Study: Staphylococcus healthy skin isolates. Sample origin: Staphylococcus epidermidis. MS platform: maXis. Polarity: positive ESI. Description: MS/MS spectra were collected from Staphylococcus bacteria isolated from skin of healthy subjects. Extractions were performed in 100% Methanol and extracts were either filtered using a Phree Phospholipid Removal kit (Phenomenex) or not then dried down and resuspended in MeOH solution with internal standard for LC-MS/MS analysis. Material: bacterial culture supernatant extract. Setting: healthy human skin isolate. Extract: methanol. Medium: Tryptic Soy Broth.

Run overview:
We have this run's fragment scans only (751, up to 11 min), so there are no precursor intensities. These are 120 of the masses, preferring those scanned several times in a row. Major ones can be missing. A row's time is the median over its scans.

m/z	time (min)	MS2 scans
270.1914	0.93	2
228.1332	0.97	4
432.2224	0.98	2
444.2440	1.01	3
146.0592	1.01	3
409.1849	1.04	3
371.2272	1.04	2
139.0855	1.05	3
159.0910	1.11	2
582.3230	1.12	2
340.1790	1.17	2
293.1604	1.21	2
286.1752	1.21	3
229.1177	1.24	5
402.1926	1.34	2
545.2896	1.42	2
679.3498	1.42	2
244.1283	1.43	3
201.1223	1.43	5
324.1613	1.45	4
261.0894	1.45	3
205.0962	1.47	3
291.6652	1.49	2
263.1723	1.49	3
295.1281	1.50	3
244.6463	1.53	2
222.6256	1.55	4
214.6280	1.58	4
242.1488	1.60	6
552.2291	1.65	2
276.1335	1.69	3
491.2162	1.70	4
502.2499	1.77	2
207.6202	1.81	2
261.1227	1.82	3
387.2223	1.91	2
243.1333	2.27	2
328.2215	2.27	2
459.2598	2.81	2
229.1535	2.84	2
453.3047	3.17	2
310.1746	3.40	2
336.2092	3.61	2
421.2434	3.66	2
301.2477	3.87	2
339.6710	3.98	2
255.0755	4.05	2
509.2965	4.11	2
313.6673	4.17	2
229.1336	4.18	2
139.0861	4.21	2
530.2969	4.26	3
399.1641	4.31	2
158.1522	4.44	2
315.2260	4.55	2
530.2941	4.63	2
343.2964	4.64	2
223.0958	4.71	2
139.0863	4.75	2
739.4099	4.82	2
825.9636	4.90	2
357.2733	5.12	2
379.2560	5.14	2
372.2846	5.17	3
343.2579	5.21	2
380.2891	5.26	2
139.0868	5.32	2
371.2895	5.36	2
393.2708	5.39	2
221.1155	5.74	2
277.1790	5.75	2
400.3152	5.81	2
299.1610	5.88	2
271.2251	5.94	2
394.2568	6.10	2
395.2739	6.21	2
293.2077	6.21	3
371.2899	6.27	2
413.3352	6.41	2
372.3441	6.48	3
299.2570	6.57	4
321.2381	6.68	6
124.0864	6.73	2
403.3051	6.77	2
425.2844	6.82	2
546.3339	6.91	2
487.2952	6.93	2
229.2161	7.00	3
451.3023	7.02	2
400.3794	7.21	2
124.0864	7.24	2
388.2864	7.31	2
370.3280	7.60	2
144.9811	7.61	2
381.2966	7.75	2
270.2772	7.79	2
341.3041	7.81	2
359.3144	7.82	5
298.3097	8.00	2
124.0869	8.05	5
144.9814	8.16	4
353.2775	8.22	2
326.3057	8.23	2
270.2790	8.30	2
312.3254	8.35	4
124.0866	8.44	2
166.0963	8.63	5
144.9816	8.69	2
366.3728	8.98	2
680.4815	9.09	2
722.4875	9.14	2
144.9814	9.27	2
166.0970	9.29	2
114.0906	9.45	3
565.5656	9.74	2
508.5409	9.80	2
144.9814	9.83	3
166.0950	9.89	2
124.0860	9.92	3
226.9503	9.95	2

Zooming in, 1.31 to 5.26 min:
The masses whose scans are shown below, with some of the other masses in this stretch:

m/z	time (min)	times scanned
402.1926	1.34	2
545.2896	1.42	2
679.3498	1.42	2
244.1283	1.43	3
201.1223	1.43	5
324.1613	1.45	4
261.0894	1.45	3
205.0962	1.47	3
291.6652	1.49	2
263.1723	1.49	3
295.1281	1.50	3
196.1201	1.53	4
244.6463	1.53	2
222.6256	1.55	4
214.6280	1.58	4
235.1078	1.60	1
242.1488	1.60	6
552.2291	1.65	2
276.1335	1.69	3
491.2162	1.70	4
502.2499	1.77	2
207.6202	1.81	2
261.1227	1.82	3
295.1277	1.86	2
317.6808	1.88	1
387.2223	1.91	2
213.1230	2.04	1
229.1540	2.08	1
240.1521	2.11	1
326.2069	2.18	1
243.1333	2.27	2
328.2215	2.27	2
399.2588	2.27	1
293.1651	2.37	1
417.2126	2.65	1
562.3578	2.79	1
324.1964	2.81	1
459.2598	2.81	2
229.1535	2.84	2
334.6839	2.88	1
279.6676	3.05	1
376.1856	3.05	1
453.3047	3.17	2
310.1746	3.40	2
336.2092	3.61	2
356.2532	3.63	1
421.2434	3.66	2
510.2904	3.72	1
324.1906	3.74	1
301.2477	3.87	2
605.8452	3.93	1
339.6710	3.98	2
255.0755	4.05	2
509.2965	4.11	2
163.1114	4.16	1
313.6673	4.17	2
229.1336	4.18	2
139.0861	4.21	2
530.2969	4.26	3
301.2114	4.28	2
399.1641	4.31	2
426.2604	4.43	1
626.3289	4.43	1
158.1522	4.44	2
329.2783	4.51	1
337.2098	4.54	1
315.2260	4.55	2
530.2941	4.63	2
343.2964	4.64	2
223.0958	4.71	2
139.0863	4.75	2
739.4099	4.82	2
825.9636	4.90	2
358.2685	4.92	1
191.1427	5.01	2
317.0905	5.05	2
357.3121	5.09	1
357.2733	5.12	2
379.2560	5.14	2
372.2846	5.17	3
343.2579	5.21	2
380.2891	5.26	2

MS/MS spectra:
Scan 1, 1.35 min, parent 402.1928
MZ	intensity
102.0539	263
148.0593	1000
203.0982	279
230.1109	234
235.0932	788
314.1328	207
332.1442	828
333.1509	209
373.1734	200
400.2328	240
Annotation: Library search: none. No formula scored well. Low-mass fragments fit 102.0539 C4H8NO2+.

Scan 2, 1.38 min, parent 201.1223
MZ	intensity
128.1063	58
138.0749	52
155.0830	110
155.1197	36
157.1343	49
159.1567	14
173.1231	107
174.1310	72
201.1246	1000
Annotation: Ion formula C9H17N2O3+; adduct and structure open. A better scan would help confirm this.

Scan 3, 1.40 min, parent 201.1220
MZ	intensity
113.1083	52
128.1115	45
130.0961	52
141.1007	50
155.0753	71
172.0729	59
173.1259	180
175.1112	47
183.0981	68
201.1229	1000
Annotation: Best ion formula, uncertain: C9H17N2O3+. A better scan would help confirm this.

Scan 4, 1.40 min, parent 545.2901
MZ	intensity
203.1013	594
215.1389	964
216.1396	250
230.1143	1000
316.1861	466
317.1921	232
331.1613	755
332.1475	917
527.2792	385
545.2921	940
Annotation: Ion C23H41N6O9+, likely [M+H]+ of C23H40N6O9; structure open. (p = 0.94).
Chance of each structure for C23H40N6O9 [M+H]+:
CC(C)C(NC(=O)C1CCCN1C(=O)C(NC(=O)C(CCC(N)=O)NC(=O)C(N)C(C)O)C(C)O)C(=O)O (in silico): 11%
CCC(C)C(N)C(=O)NC(C(=O)NC(C(=O)NC(CC(N)=O)C(=O)N1CCCC1C(=O)O)C(C)O)C(C)O: 9%
other: 80%
Fragment ions:
215.1389: C10H19N2O3+
230.1143: C9H16N3O4+
316.1861: C14H26N3O5+
331.1613: C13H23N4O6+
332.1475: C13H22N3O7+
527.2792: C23H39N6O8+ (loss of H2O)
545.2921: C23H41N6O9+ precursor

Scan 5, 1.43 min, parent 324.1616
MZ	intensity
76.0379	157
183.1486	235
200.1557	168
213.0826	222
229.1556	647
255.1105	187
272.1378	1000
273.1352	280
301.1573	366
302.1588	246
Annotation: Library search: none. No formula scored well. Low-mass fragments fit 76.0379 C2H6NO2+.

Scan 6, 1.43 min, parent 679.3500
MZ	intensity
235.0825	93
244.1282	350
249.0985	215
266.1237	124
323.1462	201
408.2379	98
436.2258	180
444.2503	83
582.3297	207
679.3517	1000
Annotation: Best ion formula, uncertain: C29H47N10O9+. (p = 0.58).
Chance of each structure for C29H46N10O9 [M+H]+:
CC(C)CC(NC(=O)CNC(=O)C(CCC(N)=O)NC(=O)C(N)Cc1cnc[nH]1)C(=O)N1CCCC1C(=O)NC(CCC(N)=O)C(=O)O: 43%
other: 57%

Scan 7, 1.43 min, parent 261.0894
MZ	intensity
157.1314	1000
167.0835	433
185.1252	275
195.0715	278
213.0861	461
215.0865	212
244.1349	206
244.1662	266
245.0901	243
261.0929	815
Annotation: Best ion formula, uncertain: C10H17N2O4S+. A better scan would help confirm this.

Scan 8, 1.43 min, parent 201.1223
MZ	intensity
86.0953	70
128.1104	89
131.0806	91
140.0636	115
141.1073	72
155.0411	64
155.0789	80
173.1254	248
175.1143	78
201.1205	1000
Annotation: Ion formula C9H17N2O3+; adduct and structure open. A better scan would help confirm this.

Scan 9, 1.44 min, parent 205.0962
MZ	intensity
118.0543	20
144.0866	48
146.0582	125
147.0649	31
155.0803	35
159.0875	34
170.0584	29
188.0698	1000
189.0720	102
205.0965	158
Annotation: [M+H]+ of C11H12N2O2, probably Tryptophan, NC(Cc1c[nH]c2ccccc12)C(=O)O. (p = 0.82). Likely class: Indoles and derivatives.
Chance of each structure for C11H12N2O2 [M+H]+:
Tryptophan, NC(Cc1c[nH]c2ccccc12)C(=O)O: 82%
other: 18%
Fragment ions:
146.0582: C9H8NO+ (loss of C2H5NO)
188.0698: C11H10NO2+ (loss of NH3)
205.0965: C11H13N2O2+ precursor

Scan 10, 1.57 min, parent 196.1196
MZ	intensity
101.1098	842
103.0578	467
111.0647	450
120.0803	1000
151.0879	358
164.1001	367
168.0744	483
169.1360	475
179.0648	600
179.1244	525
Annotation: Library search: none. No formula scored well. Low-mass fragments fit 111.0647 C4H7N4+.

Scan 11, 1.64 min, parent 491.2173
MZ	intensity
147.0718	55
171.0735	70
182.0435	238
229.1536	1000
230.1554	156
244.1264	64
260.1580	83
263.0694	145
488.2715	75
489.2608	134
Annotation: Ion C20H35N4O8S+, likely [M+H]+ of C20H34N4O8S; structure open. (p = 0.92). Likely class: Polypeptides.
Chance of each structure for C20H34N4O8S [M+H]+:
CC(C)CC(NC(=O)C1CCCN1C(=O)C(CC(=O)O)NC(=O)C(N)CCS(C)=O)C(=O)O (in silico): 6%
CCC(C)C(NC(=O)C1CCCN1C(=O)C(CCS(C)=O)NC(=O)C(N)CC(=O)O)C(=O)O (in silico): 5%
other: 89%
Fragment ions:
182.0435: C8H8NO4+
229.1536: C11H21N2O3+
244.1264: C10H18N3O4+
260.1580: C11H22N3O4+

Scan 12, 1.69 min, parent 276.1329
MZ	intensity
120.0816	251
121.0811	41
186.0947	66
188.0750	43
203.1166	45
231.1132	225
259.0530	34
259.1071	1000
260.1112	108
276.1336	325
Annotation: Ion formula C14H18N3O3+; adduct and structure open. (p = 1.00).
Fragment ions:
120.0816: C8H10N+ (loss of C6H8N2O3)
203.1166: C12H15N2O+ (loss of C2H3NO2)
231.1132: C13H15N2O2+ (loss of CH3NO)
259.1071: C14H15N2O3+ (loss of NH3)
276.1336: C14H18N3O3+ precursor

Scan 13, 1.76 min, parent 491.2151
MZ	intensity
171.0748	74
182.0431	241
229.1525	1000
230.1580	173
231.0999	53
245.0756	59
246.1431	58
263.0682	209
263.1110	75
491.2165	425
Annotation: Ion C20H35N4O8S+, likely [M+H]+ of C20H34N4O8S; structure open. (p = 0.92).
Chance of each structure for C20H34N4O8S [M+H]+:
CC(C)CC(NC(=O)C1CCCN1C(=O)C(CC(=O)O)NC(=O)C(N)CCS(C)=O)C(=O)O (in silico): 6%
CCC(C)C(NC(=O)C1CCCN1C(=O)C(CCS(C)=O)NC(=O)C(N)CC(=O)O)C(=O)O (in silico): 5%
other: 89%
Fragment ions:
171.0748: C7H11N2O3+
229.1525: C11H21N2O3+
246.1431: C10H20N3O4+
491.2165: C20H35N4O8S+ precursor

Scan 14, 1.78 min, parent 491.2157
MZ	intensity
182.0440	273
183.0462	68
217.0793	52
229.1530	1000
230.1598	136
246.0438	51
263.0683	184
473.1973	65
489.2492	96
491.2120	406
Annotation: Ion C20H35N4O8S+, likely [M+H]+ of C20H34N4O8S; structure open. (p = 0.92).
Chance of each structure for C20H34N4O8S [M+H]+:
CC(C)CC(NC(=O)C1CCCN1C(=O)C(CC(=O)O)NC(=O)C(N)CCS(C)=O)C(=O)O (in silico): 6%
CCC(C)C(NC(=O)C1CCCN1C(=O)C(CCS(C)=O)NC(=O)C(N)CC(=O)O)C(=O)O (in silico): 5%
other: 89%
Fragment ions:
182.0440: C8H8NO4+
229.1530: C11H21N2O3+
246.0438: C9H12NO5S+
491.2120: C20H35N4O8S+ precursor

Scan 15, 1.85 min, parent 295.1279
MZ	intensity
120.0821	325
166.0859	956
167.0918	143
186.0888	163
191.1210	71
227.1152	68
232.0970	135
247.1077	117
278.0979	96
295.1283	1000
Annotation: [M+H]+ of C14H18N2O5: Glutamylphenylalanine, NC(CCC(=O)NC(Cc1ccccc1)C(=O)O)C(=O)O. (p = 0.94). Likely class: Carboxylic acids and derivatives.
Chance of each structure for C14H18N2O5 [M+H]+:
Glutamylphenylalanine, NC(CCC(=O)NC(Cc1ccccc1)C(=O)O)C(=O)O: 94%
other: 6%
Fragment ions:
120.0821: C8H10N+ phenylalanine immonium
166.0859: C9H12NO2+ from *NC(Cc1ccccc1)C(=O)O
232.0970: C13H14NO3+ (loss of CH5NO2)
247.1077: C13H15N2O3+ (loss of CH4O2)
295.1283: C14H19N2O5+ precursor

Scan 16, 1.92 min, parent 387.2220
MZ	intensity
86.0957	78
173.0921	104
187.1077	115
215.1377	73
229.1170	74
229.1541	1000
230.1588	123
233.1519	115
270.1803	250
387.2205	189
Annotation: Ion C17H31N4O6+, likely [M+H]+ of C17H30N4O6; structure open. (p = 0.94). Likely class: Polypeptides.
Fragment ions:
86.0957: C5H12N+
173.0921: C7H13N2O3+
187.1077: C8H15N2O3+
215.1377: C10H19N2O3+ (loss of C7H12N2O3)
229.1170: C10H17N2O4+ (loss of C7H14N2O2)
229.1541: C11H21N2O3+ (loss of C6H10N2O3)
270.1803: C13H24N3O3+ (loss of C4H7NO3)
387.2205: C17H31N4O6+ precursor

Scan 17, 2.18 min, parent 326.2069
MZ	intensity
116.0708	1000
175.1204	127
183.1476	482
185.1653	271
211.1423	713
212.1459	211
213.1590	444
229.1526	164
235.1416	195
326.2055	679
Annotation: Ion C16H28N3O4+, likely [M+H]+ of C16H27N3O4; structure open. (p = 0.91).
Chance of each structure for C16H27N3O4 [M+H]+:
Pro-Ile-Pro, CCC(C)C(NC(=O)C1CCCN1)C(=O)N1CCCC1C(=O)O: 21%
Pro-Leu-Pro, CC(C)CC(NC(=O)C1CCCN1)C(=O)N1CCCC1C(=O)O: 11%
Ile-Pro-Pro, CCC(C)C(N)C(=O)N1CCCC1C(=O)N1CCCC1C(=O)O: 7%
other: 61%
Fragment ions:
116.0708: C5H10NO2+
183.1476: C10H19N2O+ (loss of C6H9NO3)
185.1653: C10H21N2O+ (loss of C6H7NO3)
211.1423: C11H19N2O2+ (loss of C5H9NO2)
213.1590: C11H21N2O2+ (loss of C5H7NO2)
229.1526: C11H21N2O3+ (loss of C5H7NO)
235.1416: C13H19N2O2+ (loss of C3H9NO2)
326.2055: C16H28N3O4+ precursor

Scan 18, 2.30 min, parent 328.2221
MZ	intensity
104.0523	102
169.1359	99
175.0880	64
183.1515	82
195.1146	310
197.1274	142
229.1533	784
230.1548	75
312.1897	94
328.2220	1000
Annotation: Ion C16H30N3O4+, likely [M+H]+ of C16H29N3O4; structure open. (p = 0.95).
Chance of each structure for C16H29N3O4 [M+H]+:
Diprotin B, CC(C)CC(NC(=O)C1CCCN1C(=O)C(N)C(C)C)C(=O)O: 9%
CCC(C)C(NC(=O)C1CCCN1C(=O)C(N)C(C)C)C(=O)O: 4%
other: 87%
Fragment ions:
175.0880: C10H11N2O+
197.1274: C10H17N2O2+ (loss of C6H13NO2)
229.1533: C11H21N2O3+ (loss of C5H9NO)
312.1897: C15H26N3O4+ (loss of CH4)
328.2220: C16H30N3O4+ precursor

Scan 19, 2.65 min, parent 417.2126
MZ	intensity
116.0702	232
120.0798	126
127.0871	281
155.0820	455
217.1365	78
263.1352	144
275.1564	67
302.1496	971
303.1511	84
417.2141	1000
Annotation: Ion C21H29N4O5+, likely [M+H]+ of C21H28N4O5; structure open. (p = 0.96).
Chance of each structure for C21H28N4O5 [M+H]+:
NCC(=O)N1CCCC1C(=O)NC(Cc1ccccc1)C(=O)N1CCCC1C(=O)O (in silico): 16%
other: 84%
Fragment ions:
116.0702: C5H10NO2+
120.0798: C8H10N+
127.0871: C6H11N2O+
155.0820: C7H11N2O2+
263.1352: C9H19N4O5+ (loss of C12H10)
275.1564: C19H19N2+
302.1496: C16H20N3O3+ (loss of C5H9NO2)
417.2141: C21H29N4O5+ precursor

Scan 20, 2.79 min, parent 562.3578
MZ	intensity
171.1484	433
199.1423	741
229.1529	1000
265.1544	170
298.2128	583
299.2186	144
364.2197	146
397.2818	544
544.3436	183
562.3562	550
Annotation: Best ion formula, uncertain: C29H48N5O6+. (p = 0.51).
Fragment ions:
171.1484: C9H19N2O+
229.1529: C11H21N2O3+
265.1544: C14H21N2O3+
544.3436: C29H46N5O5+ (loss of H2O)
562.3562: C29H48N5O6+ precursor

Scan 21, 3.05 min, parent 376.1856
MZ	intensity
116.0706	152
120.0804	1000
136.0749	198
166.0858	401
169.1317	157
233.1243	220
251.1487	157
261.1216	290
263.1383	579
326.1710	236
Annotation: Ion C19H26N3O5+, likely [M+H]+ of C19H25N3O5; structure open. (p = 0.99).
Fragment ions:
116.0706: C5H10NO2+
120.0804: C8H10N+
136.0749: C8H10NO+
166.0858: C9H12NO2+
169.1317: C9H17N2O+
261.1216: C14H17N2O3+ (loss of C5H9NO2)
263.1383: C14H19N2O3+ (loss of C5H7NO2)
326.1710: C15H24N3O5+ (loss of C4H2)

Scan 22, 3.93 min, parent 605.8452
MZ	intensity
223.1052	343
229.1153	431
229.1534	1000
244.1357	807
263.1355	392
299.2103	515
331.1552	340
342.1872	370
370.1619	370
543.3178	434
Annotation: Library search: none. No formula scored well.

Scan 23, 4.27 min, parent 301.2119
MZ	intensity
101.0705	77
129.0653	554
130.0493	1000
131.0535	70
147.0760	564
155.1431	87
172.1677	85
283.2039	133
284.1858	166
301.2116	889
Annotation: Ion C15H29N2O4+, likely [M+H]+ of C15H28N2O4; structure open. (p = 0.99).
Fragment ions:
101.0705: C4H9N2O+
129.0653: C5H9N2O2+ (loss of C10H20O2)
130.0493: C5H8NO3+ (loss of C10H21NO)
147.0760: C5H11N2O3+ (loss of C10H18O)
155.1431: C10H19O+ (loss of C5H10N2O3)
172.1677: C10H22NO+ (loss of C5H7NO3)
283.2039: C15H27N2O3+ (loss of H2O)
284.1858: C15H26NO4+ (loss of NH3)
301.2116: C15H29N2O4+ precursor

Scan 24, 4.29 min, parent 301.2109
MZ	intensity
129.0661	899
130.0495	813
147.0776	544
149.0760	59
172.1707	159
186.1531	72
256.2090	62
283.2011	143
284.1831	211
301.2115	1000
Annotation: Ion C15H29N2O4+, likely [M+H]+ of C15H28N2O4; structure open. (p = 0.96).
Fragment ions:
129.0661: C5H9N2O2+ (loss of C10H20O2)
130.0495: C5H8NO3+ (loss of C10H21NO)
147.0776: C5H11N2O3+ (loss of C10H18O)
172.1707: C10H22NO+ (loss of C5H7NO3)
283.2011: C15H27N2O3+ (loss of H2O)
284.1831: C15H26NO4+ (loss of NH3)
301.2115: C15H29N2O4+ precursor

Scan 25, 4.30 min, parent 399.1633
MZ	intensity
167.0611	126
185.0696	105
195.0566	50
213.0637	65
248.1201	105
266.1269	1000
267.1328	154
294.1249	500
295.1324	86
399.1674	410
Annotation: Ion C20H23N4O5+, likely [M+H]+ of C20H22N4O5; structure open. (p = 0.94).
Chance of each structure for C20H22N4O5 [M+H]+:
CC(C)C(NC(=O)c1cc2c(cn1)[nH]c1ccccc12)C(=O)NC(CO)C(=O)O (in silico): 22%
other: 78%
Fragment ions:
167.0611: C11H7N2+
185.0696: C11H9N2O+
195.0566: C12H7N2O+
248.1201: C16H14N3+ (loss of C4H9NO5)
266.1269: C16H16N3O+ (loss of C4H7NO4)
294.1249: C17H16N3O2+ (loss of C3H7NO3)
399.1674: C20H23N4O5+ precursor

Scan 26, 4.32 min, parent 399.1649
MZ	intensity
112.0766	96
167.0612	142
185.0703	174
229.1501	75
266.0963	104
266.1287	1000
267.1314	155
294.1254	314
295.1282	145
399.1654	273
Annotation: Ion C20H23N4O5+, likely [M+H]+ of C20H22N4O5; structure open. (p = 0.90).
Chance of each structure for C20H22N4O5 [M+H]+:
CC(C)C(NC(=O)c1cc2c(cn1)[nH]c1ccccc12)C(=O)NC(CO)C(=O)O (in silico): 22%
other: 78%
Fragment ions:
112.0766: C6H10NO+
167.0612: C11H7N2+
185.0703: C11H9N2O+
266.1287: C16H16N3O+ (loss of C4H7NO4)
294.1254: C17H16N3O2+ (loss of C3H7NO3)
399.1654: C20H23N4O5+ precursor

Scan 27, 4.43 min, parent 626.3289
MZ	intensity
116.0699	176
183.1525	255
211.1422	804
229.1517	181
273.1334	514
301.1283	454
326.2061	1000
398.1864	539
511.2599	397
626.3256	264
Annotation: Ion C31H44N7O7+, likely [M+H]+ of C31H43N7O7; structure open. (p = 0.91). Likely class: Carboxylic acids and derivatives.
Fragment ions:
116.0699: C5H10NO2+
229.1517: C11H21N2O3+
626.3256: C31H44N7O7+ precursor

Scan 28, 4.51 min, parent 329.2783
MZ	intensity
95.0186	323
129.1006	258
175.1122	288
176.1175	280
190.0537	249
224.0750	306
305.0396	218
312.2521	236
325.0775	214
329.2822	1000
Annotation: Best ion formula, uncertain: C18H37N2O3+. A better scan would help confirm this.

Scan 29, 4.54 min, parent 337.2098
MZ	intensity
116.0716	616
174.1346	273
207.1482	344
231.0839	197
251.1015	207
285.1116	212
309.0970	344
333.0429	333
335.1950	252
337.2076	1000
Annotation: Ion formula C16H30N2NaO4+; adduct and structure open. Another ion of the same compound would help confirm this.

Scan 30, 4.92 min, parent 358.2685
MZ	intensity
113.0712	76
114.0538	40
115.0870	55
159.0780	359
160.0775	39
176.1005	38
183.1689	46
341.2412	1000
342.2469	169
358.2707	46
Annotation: C18H35N3O4, [M+H]+: Citrulline-C12:0 or an isomer (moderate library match). CCCCCCCCCCCC(=O)NC(CCCNC(N)=O)C(=O)O Chain, branch and double-bond positions are not determined.
Fragment ions:
113.0712: C5H9N2O+
114.0538: C5H8NO2+
115.0870: C5H11N2O+
159.0780: C6H11N2O3+ (loss of C12H25NO)
341.2412: C18H33N2O4+ (loss of NH3)
358.2707: C18H36N3O4+ precursor

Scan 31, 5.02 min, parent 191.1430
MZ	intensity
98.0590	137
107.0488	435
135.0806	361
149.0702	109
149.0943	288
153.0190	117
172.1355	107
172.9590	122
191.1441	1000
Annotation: Ion formula C13H19O+; adduct and structure open. (p = 1.00).
Fragment ions:
107.0488: C7H7O+ (loss of C6H12)
135.0806: C9H11O+ (loss of C4H8)
149.0943: C10H13O+ (loss of C3H6)
191.1441: C13H19O+ precursor

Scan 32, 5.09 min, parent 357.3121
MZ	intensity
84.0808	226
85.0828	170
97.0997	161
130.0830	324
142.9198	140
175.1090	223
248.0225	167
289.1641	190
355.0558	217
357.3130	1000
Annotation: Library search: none. No formula scored well. Low-mass fragments fit 97.0997 C7H13+, 84.0808 C5H10N+.

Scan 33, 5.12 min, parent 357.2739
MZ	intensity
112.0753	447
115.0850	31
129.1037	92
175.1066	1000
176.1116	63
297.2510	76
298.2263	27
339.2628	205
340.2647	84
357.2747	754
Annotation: Ion C19H37N2O4+, likely [M+H]+ of C19H36N2O4; structure open. (p = 0.98).
Chance of each structure for C19H36N2O4 [M+H]+:
CCCCCCCCCCCC(=O)NC(CCCNC(C)=O)C(=O)O (in silico): 9%
CCCCCCCCCCCC(=O)NCCCC(NC(C)=O)C(=O)O (in silico): 9%
other: 82%
Fragment ions:
112.0753: C6H10NO+
129.1037: C6H13N2O+
175.1066: C7H15N2O3+ (loss of C12H22O)
297.2510: C17H33N2O2+ (loss of C2H4O2)
339.2628: C19H35N2O3+ (loss of H2O)
357.2747: C19H37N2O4+ precursor

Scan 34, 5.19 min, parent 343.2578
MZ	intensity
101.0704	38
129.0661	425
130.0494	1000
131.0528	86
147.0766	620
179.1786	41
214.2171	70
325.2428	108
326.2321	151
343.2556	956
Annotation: Ion C18H35N2O4+, likely [M+H]+ of C18H34N2O4; structure open. (p = 0.97).
Fragment ions:
129.0661: C5H9N2O2+
130.0494: C5H8NO3+
147.0766: C5H11N2O3+ (loss of C13H24O)
179.1786: C13H23+ (loss of C5H12N2O4)
214.2171: C13H28NO+ (loss of C5H7NO3)
326.2321: C18H32NO4+ (loss of NH3)
343.2556: C18H35N2O4+ precursor

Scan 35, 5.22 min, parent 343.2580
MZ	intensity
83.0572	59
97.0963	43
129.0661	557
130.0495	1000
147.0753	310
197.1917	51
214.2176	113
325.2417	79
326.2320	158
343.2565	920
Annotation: Ion C18H35N2O4+, likely [M+H]+ of C18H34N2O4; structure open. (p = 0.97).
Fragment ions:
129.0661: C5H9N2O2+
130.0495: C5H8NO3+
147.0753: C5H11N2O3+ (loss of C13H24O)
197.1917: C13H25O+ (loss of C5H10N2O3)
214.2176: C13H28NO+ (loss of C5H7NO3)
326.2320: C18H32NO4+ (loss of NH3)
343.2565: C18H35N2O4+ precursor

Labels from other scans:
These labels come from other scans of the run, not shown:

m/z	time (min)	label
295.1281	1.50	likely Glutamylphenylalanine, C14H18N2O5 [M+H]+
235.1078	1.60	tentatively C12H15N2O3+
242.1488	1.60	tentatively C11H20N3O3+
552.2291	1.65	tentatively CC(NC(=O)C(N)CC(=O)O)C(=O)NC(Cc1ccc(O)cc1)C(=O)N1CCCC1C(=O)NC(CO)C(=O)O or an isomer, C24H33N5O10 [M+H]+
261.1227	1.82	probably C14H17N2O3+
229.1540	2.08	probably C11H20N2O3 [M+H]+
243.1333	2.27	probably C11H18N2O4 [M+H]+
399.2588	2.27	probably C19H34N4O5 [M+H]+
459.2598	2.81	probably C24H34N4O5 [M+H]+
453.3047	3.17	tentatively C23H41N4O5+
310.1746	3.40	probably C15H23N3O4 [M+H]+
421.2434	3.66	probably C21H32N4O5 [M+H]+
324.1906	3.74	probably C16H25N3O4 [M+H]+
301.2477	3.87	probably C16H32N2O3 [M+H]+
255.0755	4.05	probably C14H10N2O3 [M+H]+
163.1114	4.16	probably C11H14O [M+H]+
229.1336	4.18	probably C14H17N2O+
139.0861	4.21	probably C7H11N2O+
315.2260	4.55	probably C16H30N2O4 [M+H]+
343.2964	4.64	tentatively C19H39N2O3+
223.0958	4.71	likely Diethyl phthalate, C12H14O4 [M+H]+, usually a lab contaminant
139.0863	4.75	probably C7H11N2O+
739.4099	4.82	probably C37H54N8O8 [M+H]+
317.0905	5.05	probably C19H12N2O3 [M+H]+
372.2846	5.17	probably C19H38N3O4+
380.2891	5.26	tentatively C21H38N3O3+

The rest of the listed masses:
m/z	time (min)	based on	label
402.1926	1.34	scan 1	unlabelled
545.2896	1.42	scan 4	probably C23H40N6O9 [M+H]+
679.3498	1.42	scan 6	tentatively C29H47N10O9+
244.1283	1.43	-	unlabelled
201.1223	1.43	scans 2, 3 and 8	probably C9H17N2O3+
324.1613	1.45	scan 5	unlabelled
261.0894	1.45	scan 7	tentatively C10H17N2O4S+
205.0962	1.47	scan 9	likely Tryptophan, C11H12N2O2 [M+H]+
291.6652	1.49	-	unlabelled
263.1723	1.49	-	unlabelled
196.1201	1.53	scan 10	unlabelled
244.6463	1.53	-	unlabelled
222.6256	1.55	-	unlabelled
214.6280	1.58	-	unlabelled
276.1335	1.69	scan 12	C14H18N3O3+
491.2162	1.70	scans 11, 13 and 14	probably C20H34N4O8S [M+H]+
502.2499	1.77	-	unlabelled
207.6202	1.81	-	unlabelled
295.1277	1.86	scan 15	Glutamylphenylalanine, C14H18N2O5 [M+H]+
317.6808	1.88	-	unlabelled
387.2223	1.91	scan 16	probably C17H30N4O6 [M+H]+
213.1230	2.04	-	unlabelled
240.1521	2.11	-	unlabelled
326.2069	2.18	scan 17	probably C16H27N3O4 [M+H]+
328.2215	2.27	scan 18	probably C16H29N3O4 [M+H]+
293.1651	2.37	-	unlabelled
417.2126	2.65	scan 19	probably C21H28N4O5 [M+H]+
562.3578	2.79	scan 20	tentatively C29H48N5O6+
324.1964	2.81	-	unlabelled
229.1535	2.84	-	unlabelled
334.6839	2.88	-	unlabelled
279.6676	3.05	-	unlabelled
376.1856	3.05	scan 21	probably C19H25N3O5 [M+H]+
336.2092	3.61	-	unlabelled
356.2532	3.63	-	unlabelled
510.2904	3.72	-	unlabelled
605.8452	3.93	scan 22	unlabelled
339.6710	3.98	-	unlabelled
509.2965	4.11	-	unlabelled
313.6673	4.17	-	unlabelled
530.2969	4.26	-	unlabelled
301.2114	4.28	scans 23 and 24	probably C15H28N2O4 [M+H]+
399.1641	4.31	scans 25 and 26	probably C20H22N4O5 [M+H]+
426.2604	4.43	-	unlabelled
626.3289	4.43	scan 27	probably C31H43N7O7 [M+H]+
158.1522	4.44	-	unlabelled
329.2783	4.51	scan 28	tentatively C18H37N2O3+
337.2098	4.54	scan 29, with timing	probably [M+Na]+ of the molecule that gives 315.2260 (C16H30N2O4)
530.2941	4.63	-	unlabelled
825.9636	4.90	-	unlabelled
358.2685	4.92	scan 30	tentatively Citrulline-C12:0 or an isomer, C18H35N3O4 [M+H]+
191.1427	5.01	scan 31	C13H19O+
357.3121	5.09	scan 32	unlabelled
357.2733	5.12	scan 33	probably C19H36N2O4 [M+H]+
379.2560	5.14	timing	probably [M+Na]+ of the molecule that gives 357.2733 (C19H36N2O4)
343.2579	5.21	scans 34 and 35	probably C18H34N2O4 [M+H]+

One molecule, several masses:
- At 4.55 min, 2 masses probably come from one molecule, C16H30N2O4: 315.2260 [M+H]+ and 337.2098 [M+Na]+.
- At 5.12 min, 2 masses probably come from one molecule, C19H36N2O4: 357.2733 [M+H]+ and 379.2560 [M+Na]+.